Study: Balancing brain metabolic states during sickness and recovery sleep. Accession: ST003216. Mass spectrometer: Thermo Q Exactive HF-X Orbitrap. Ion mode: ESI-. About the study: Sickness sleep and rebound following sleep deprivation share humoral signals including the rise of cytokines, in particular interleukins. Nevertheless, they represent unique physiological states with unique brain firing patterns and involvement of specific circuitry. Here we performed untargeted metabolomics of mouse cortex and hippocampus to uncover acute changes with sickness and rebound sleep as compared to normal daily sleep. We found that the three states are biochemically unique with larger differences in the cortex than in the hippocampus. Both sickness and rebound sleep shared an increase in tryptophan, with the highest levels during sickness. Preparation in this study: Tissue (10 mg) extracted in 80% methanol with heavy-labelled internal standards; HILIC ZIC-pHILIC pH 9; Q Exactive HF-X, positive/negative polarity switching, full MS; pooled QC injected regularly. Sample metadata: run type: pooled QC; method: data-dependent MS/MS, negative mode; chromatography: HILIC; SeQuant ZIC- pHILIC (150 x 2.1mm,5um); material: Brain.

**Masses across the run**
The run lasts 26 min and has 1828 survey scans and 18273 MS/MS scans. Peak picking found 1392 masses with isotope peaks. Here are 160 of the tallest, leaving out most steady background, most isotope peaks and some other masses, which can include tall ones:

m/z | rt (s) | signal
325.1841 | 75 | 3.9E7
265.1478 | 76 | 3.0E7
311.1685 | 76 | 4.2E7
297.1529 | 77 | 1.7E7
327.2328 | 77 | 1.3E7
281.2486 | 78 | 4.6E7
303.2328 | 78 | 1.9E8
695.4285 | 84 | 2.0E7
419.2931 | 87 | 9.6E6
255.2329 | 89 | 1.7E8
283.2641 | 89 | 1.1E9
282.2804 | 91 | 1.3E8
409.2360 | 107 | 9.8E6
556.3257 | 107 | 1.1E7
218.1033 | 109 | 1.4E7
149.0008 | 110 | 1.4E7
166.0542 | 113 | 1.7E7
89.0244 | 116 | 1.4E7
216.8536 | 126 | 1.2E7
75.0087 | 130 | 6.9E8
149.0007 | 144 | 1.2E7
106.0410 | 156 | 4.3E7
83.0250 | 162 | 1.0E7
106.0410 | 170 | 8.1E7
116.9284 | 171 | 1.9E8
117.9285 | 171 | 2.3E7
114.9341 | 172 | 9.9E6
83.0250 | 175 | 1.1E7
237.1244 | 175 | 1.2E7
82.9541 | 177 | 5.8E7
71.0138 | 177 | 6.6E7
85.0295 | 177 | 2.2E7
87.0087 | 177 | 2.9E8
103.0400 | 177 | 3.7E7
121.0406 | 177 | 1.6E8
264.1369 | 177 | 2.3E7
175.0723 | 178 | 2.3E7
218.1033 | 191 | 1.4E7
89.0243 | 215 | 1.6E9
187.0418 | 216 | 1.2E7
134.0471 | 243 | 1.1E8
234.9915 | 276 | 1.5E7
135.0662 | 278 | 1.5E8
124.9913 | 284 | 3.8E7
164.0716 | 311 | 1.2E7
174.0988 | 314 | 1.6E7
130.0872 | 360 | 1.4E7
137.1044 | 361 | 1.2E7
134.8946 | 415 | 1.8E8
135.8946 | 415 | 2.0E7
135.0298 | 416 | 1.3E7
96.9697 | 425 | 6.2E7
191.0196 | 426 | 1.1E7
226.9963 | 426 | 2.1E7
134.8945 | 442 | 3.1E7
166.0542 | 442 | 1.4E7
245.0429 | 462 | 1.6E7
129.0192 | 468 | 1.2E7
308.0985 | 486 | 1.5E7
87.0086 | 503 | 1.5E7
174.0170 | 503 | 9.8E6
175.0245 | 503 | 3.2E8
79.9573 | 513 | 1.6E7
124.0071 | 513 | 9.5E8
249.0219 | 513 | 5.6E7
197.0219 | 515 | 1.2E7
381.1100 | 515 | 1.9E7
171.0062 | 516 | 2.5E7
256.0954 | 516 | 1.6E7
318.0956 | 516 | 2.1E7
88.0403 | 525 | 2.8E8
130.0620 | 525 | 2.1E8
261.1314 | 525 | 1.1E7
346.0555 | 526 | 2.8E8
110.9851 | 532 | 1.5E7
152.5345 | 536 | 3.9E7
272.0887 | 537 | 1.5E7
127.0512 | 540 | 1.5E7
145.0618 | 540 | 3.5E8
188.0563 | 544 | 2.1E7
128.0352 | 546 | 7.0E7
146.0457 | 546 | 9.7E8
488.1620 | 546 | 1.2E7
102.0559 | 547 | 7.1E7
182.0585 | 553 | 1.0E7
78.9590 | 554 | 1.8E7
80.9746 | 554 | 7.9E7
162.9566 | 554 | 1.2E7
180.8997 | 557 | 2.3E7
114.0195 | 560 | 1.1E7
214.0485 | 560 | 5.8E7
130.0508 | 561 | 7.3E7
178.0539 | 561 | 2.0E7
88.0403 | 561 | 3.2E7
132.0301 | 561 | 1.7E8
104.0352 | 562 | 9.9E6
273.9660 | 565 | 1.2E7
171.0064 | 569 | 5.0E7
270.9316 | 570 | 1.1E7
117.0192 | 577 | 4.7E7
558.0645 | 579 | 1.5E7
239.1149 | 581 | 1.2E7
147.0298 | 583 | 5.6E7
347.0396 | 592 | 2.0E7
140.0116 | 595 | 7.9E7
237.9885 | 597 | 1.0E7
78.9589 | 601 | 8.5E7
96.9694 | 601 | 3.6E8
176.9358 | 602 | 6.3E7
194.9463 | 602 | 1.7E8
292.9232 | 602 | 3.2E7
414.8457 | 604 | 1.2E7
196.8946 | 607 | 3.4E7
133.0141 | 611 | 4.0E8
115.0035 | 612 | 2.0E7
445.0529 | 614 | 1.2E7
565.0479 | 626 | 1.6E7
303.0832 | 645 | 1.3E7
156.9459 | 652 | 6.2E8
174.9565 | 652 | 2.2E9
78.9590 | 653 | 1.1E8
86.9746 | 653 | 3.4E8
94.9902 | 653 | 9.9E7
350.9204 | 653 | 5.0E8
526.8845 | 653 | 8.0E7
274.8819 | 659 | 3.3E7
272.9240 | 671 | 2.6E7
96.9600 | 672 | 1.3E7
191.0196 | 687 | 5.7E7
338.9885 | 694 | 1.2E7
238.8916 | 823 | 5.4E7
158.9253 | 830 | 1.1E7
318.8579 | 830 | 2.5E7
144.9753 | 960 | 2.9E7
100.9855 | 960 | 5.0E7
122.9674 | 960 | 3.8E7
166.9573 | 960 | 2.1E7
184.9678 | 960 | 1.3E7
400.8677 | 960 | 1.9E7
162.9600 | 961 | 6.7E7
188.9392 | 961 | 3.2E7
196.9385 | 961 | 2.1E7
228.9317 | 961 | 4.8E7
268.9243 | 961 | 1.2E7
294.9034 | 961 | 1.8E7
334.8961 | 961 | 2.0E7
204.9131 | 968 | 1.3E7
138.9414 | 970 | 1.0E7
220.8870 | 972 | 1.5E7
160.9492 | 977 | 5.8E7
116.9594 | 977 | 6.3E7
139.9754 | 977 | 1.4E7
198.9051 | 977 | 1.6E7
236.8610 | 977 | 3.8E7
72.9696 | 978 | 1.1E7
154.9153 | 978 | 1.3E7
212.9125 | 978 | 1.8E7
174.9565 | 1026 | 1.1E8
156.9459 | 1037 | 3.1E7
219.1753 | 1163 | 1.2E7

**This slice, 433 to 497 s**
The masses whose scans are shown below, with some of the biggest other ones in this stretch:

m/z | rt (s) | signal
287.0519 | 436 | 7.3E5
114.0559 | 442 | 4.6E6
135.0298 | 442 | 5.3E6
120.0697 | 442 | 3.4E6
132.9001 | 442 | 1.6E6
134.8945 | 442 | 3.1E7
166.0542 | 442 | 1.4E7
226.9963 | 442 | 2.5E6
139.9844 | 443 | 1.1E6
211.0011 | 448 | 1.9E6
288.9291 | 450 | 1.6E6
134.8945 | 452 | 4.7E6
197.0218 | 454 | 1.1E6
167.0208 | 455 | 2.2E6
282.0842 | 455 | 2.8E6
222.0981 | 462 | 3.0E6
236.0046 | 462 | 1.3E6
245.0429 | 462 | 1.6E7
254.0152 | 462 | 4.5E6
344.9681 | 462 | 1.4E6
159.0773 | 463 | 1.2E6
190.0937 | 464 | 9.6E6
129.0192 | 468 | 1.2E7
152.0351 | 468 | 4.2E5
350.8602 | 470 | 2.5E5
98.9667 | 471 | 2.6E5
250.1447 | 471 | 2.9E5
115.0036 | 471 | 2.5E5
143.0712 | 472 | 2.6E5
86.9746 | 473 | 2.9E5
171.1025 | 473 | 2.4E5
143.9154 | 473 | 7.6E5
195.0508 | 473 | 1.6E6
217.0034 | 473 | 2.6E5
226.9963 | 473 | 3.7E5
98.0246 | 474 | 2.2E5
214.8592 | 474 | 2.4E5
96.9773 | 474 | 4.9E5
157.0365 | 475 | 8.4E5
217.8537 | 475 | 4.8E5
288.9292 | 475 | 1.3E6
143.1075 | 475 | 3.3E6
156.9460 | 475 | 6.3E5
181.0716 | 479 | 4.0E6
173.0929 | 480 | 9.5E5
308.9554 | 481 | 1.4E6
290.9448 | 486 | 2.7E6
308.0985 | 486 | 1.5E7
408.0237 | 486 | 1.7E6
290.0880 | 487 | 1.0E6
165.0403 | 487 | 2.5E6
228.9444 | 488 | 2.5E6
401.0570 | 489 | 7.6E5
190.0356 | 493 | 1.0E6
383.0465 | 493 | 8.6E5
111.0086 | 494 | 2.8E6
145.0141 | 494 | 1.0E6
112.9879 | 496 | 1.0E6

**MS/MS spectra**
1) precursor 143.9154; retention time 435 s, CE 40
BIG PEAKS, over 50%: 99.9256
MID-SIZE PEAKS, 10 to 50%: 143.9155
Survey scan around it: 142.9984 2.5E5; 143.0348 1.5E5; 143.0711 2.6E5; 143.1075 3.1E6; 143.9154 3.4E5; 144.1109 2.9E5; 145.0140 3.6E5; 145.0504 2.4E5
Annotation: Likely inorganic or metal-containing ion. Confidence 0.65. The spectrum may be mixed.

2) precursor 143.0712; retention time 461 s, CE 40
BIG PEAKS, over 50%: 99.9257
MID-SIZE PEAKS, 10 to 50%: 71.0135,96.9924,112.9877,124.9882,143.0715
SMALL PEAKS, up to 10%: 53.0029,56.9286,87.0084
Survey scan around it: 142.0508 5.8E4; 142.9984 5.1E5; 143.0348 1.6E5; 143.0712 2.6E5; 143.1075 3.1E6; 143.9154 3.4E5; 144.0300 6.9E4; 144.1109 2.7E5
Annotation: Ion formula probably C7H11O3-. The spectrum may be mixed.

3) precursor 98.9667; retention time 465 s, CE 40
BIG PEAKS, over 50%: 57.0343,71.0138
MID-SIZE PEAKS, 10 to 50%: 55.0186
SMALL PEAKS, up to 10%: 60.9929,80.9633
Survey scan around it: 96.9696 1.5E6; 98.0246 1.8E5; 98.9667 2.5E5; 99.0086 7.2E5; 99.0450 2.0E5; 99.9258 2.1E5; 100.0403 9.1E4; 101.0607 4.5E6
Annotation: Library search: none. Formula: undetermined. The spectrum may be mixed.

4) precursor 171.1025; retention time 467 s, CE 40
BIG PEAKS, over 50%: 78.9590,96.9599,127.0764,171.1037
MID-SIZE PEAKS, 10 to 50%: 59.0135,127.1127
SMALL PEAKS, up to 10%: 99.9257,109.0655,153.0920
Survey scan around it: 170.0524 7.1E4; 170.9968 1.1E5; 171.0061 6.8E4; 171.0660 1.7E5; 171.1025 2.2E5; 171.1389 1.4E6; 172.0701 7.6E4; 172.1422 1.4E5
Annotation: Composition C9H15O3-; not identified further. The spectrum may be mixed.

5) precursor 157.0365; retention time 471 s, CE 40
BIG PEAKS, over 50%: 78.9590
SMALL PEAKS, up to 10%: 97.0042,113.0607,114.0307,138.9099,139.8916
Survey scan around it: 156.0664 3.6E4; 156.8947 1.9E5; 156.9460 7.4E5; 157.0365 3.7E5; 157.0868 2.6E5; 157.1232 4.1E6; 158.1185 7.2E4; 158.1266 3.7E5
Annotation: Composition C4H5N4O3-; not identified further. The spectrum may be mixed.

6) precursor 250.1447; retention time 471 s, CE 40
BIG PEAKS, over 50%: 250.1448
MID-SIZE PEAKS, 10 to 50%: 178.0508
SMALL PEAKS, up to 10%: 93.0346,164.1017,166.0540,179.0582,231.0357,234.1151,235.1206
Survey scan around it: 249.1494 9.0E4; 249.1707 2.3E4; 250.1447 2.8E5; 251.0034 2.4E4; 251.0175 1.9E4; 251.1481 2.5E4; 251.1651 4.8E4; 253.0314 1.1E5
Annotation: Likely formula C14H21NO3 ([M-H]-, ion C14H20NO3-). Confidence 0.85.
Peaks:
- 250.1448 C14H20NO3- precursor
- 235.1206 C13H17NO3-•
- 179.0582 C9H9NO3-•
- 178.0508 C9H8NO3- (loss of C5H12)
- 93.0346 C6H5O- (loss of C8H15NO2)

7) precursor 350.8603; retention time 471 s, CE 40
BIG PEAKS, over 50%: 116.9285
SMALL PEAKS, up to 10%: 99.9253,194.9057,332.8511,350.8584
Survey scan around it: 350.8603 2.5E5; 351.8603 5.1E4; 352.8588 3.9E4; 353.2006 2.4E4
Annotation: Likely inorganic or metal-containing ion. Confidence 0.80.

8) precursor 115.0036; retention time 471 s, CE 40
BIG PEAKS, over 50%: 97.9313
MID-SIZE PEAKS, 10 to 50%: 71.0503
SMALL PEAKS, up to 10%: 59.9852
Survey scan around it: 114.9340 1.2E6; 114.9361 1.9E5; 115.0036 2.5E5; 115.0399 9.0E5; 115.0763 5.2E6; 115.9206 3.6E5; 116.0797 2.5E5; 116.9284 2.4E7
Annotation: Ion formula probably C4H3O4-. The spectrum may be mixed.

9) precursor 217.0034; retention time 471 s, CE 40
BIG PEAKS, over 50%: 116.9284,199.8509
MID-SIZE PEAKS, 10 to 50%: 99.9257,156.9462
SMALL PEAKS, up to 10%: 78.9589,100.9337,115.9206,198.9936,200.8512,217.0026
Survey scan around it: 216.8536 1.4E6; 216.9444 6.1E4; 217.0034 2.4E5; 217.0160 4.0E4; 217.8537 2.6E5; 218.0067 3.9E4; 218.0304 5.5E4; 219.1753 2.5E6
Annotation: Likely inorganic or metal-containing ion. Confidence 0.80. The spectrum may be mixed.

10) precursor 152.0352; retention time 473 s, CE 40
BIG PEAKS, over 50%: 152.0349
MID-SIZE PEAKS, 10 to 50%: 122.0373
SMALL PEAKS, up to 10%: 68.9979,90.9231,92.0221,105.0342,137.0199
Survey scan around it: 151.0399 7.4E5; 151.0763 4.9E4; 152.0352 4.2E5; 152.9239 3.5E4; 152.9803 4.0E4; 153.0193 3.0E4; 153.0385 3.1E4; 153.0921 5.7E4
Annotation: Likely formula C7H7NO3 ([M-H]-, ion C7H6NO3-).

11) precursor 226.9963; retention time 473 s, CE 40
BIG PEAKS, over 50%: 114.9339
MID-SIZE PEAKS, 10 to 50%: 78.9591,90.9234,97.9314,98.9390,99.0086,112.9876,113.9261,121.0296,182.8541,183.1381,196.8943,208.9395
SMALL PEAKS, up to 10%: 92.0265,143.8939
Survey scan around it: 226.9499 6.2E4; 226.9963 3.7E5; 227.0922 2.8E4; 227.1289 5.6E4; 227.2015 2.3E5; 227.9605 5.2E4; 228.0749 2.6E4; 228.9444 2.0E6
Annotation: Likely inorganic or metal-containing ion. Confidence 0.80. The spectrum may be mixed.

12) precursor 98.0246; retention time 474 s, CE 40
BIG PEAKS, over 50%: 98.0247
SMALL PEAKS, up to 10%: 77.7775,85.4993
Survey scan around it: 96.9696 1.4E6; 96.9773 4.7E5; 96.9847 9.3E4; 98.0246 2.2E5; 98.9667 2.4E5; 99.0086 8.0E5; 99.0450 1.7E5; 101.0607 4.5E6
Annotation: Composition C4H4NO2-; not identified further. This scan alone may not settle the call.

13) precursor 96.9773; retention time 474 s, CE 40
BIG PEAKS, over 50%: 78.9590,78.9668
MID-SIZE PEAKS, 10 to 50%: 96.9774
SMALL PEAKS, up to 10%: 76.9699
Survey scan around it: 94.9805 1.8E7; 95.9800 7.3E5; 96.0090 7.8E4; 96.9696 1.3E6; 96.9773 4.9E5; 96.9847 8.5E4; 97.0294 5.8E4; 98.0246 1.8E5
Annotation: Likely inorganic or metal-containing ion. Confidence 0.80. The spectrum may be mixed.

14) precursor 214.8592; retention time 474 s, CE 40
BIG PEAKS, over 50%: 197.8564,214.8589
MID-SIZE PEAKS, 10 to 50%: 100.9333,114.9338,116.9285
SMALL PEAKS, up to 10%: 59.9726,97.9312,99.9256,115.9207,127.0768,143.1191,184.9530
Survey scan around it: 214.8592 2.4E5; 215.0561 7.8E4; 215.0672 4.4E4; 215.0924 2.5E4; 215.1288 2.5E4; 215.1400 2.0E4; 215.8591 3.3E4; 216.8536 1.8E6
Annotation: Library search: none. Formula: undetermined.

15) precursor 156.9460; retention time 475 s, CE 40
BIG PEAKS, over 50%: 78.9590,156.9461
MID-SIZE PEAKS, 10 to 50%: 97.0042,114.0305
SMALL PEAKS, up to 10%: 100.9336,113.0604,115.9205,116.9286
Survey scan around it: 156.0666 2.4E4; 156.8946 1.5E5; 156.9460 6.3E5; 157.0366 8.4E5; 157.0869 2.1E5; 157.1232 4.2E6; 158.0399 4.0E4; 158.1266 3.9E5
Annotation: Composition CH3O5P2-; not identified further. This ion alone may not settle the call. The spectrum may be mixed.

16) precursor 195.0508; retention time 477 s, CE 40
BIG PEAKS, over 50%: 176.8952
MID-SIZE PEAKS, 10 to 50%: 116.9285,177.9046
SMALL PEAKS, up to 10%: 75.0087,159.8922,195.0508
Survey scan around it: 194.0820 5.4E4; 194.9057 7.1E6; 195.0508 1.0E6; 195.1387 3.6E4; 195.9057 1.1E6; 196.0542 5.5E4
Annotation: Ion formula probably C6H11O7-. Some main peaks are unassigned, so the spectrum may be mixed. The spectrum may be mixed.

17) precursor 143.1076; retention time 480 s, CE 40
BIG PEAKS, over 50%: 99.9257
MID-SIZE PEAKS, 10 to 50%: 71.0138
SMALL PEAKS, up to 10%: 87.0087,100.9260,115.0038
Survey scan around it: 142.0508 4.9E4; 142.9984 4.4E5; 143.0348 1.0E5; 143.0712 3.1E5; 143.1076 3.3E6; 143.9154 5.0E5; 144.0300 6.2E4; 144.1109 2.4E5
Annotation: Likely formula C8H16O2 ([M-H]-, ion C8H15O2-). Some main peaks are unassigned, so the spectrum may be mixed.

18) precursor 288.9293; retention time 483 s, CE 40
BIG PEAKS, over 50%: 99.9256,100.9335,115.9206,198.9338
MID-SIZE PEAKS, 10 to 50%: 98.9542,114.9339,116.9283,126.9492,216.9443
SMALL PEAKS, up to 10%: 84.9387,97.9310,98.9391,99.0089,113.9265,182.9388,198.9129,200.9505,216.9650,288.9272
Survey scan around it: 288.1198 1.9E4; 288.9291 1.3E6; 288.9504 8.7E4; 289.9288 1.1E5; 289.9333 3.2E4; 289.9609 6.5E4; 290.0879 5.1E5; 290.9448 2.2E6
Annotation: Likely inorganic or metal-containing ion. Confidence 0.80.

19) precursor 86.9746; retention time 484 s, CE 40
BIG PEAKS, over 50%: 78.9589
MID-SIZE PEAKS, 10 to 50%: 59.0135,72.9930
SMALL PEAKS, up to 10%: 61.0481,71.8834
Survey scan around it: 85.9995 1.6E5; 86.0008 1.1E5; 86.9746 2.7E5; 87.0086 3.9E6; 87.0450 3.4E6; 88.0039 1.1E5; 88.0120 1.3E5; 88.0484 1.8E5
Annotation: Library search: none. Formula: undetermined. The spectrum may be mixed.

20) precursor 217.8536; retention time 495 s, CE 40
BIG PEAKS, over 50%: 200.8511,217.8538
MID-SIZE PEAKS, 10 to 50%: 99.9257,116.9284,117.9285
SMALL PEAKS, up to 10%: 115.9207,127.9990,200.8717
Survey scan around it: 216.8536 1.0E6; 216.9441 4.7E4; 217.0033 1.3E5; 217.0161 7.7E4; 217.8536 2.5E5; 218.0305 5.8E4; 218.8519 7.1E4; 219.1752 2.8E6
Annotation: Likely inorganic or metal-containing ion. Confidence 0.80.

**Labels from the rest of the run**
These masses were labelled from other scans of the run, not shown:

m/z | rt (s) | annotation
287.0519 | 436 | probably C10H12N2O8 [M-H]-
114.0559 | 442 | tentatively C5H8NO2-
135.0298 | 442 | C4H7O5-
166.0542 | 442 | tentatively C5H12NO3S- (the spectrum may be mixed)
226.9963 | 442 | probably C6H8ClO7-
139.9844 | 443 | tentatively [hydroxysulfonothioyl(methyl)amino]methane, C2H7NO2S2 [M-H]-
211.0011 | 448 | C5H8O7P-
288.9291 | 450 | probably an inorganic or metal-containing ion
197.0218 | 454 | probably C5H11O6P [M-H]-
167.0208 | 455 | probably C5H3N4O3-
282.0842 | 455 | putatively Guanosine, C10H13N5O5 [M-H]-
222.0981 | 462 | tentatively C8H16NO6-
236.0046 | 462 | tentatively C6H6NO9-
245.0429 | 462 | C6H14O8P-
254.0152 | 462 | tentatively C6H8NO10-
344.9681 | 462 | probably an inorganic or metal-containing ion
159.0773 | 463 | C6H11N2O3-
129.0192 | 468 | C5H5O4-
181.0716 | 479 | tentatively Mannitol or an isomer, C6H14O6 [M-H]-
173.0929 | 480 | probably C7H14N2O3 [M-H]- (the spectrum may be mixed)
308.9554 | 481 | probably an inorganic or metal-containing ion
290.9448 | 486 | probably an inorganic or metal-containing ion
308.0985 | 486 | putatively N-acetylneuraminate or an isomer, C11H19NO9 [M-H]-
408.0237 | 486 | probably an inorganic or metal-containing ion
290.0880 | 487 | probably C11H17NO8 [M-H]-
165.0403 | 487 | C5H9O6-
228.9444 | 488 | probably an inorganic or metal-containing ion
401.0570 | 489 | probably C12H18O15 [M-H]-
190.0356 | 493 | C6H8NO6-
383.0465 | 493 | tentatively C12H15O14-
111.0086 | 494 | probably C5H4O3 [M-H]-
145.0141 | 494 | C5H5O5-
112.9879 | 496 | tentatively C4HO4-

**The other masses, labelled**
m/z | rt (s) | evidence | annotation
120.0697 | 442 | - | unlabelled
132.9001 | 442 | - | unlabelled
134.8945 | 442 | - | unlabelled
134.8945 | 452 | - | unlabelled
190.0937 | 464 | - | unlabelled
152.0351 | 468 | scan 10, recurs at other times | probably C7H7NO3 [M-H]- (perhaps background, or a peak's tail)
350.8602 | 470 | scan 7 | probably an inorganic or metal-containing ion
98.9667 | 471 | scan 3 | unlabelled
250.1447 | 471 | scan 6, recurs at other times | probably C14H21NO3 [M-H]- (perhaps background, or a peak's tail)
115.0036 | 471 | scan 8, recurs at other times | tentatively C4H3O4- (the spectrum may be mixed) (perhaps background, or a peak's tail)
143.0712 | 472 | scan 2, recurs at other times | tentatively C7H11O3- (the spectrum may be mixed) (perhaps background, or a peak's tail)
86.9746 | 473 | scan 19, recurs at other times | unlabelled (perhaps background, or a peak's tail)
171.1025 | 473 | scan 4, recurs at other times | probably C9H15O3- (the spectrum may be mixed) (perhaps background, or a peak's tail)
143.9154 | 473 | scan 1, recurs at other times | probably an inorganic or metal-containing ion (perhaps background, or a peak's tail)
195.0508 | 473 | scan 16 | tentatively C6H11O7- (the spectrum may be mixed)
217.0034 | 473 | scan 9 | probably an inorganic or metal-containing ion
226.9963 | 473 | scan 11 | probably an inorganic or metal-containing ion
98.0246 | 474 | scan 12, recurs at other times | probably C4H4NO2- (perhaps background, or a peak's tail)
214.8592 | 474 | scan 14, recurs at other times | unlabelled (perhaps background, or a peak's tail)
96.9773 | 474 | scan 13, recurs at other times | probably an inorganic or metal-containing ion (perhaps background, or a peak's tail)
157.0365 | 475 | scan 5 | probably C4H5N4O3- (the spectrum may be mixed)
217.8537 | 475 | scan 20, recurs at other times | probably an inorganic or metal-containing ion (perhaps background, or a peak's tail)
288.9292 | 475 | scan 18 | probably an inorganic or metal-containing ion
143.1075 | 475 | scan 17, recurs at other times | probably C8H16O2 [M-H]- (the spectrum may be mixed) (perhaps background, or a peak's tail)
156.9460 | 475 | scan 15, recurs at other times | probably CH3O5P2- (the spectrum may be mixed) (perhaps background, or a peak's tail)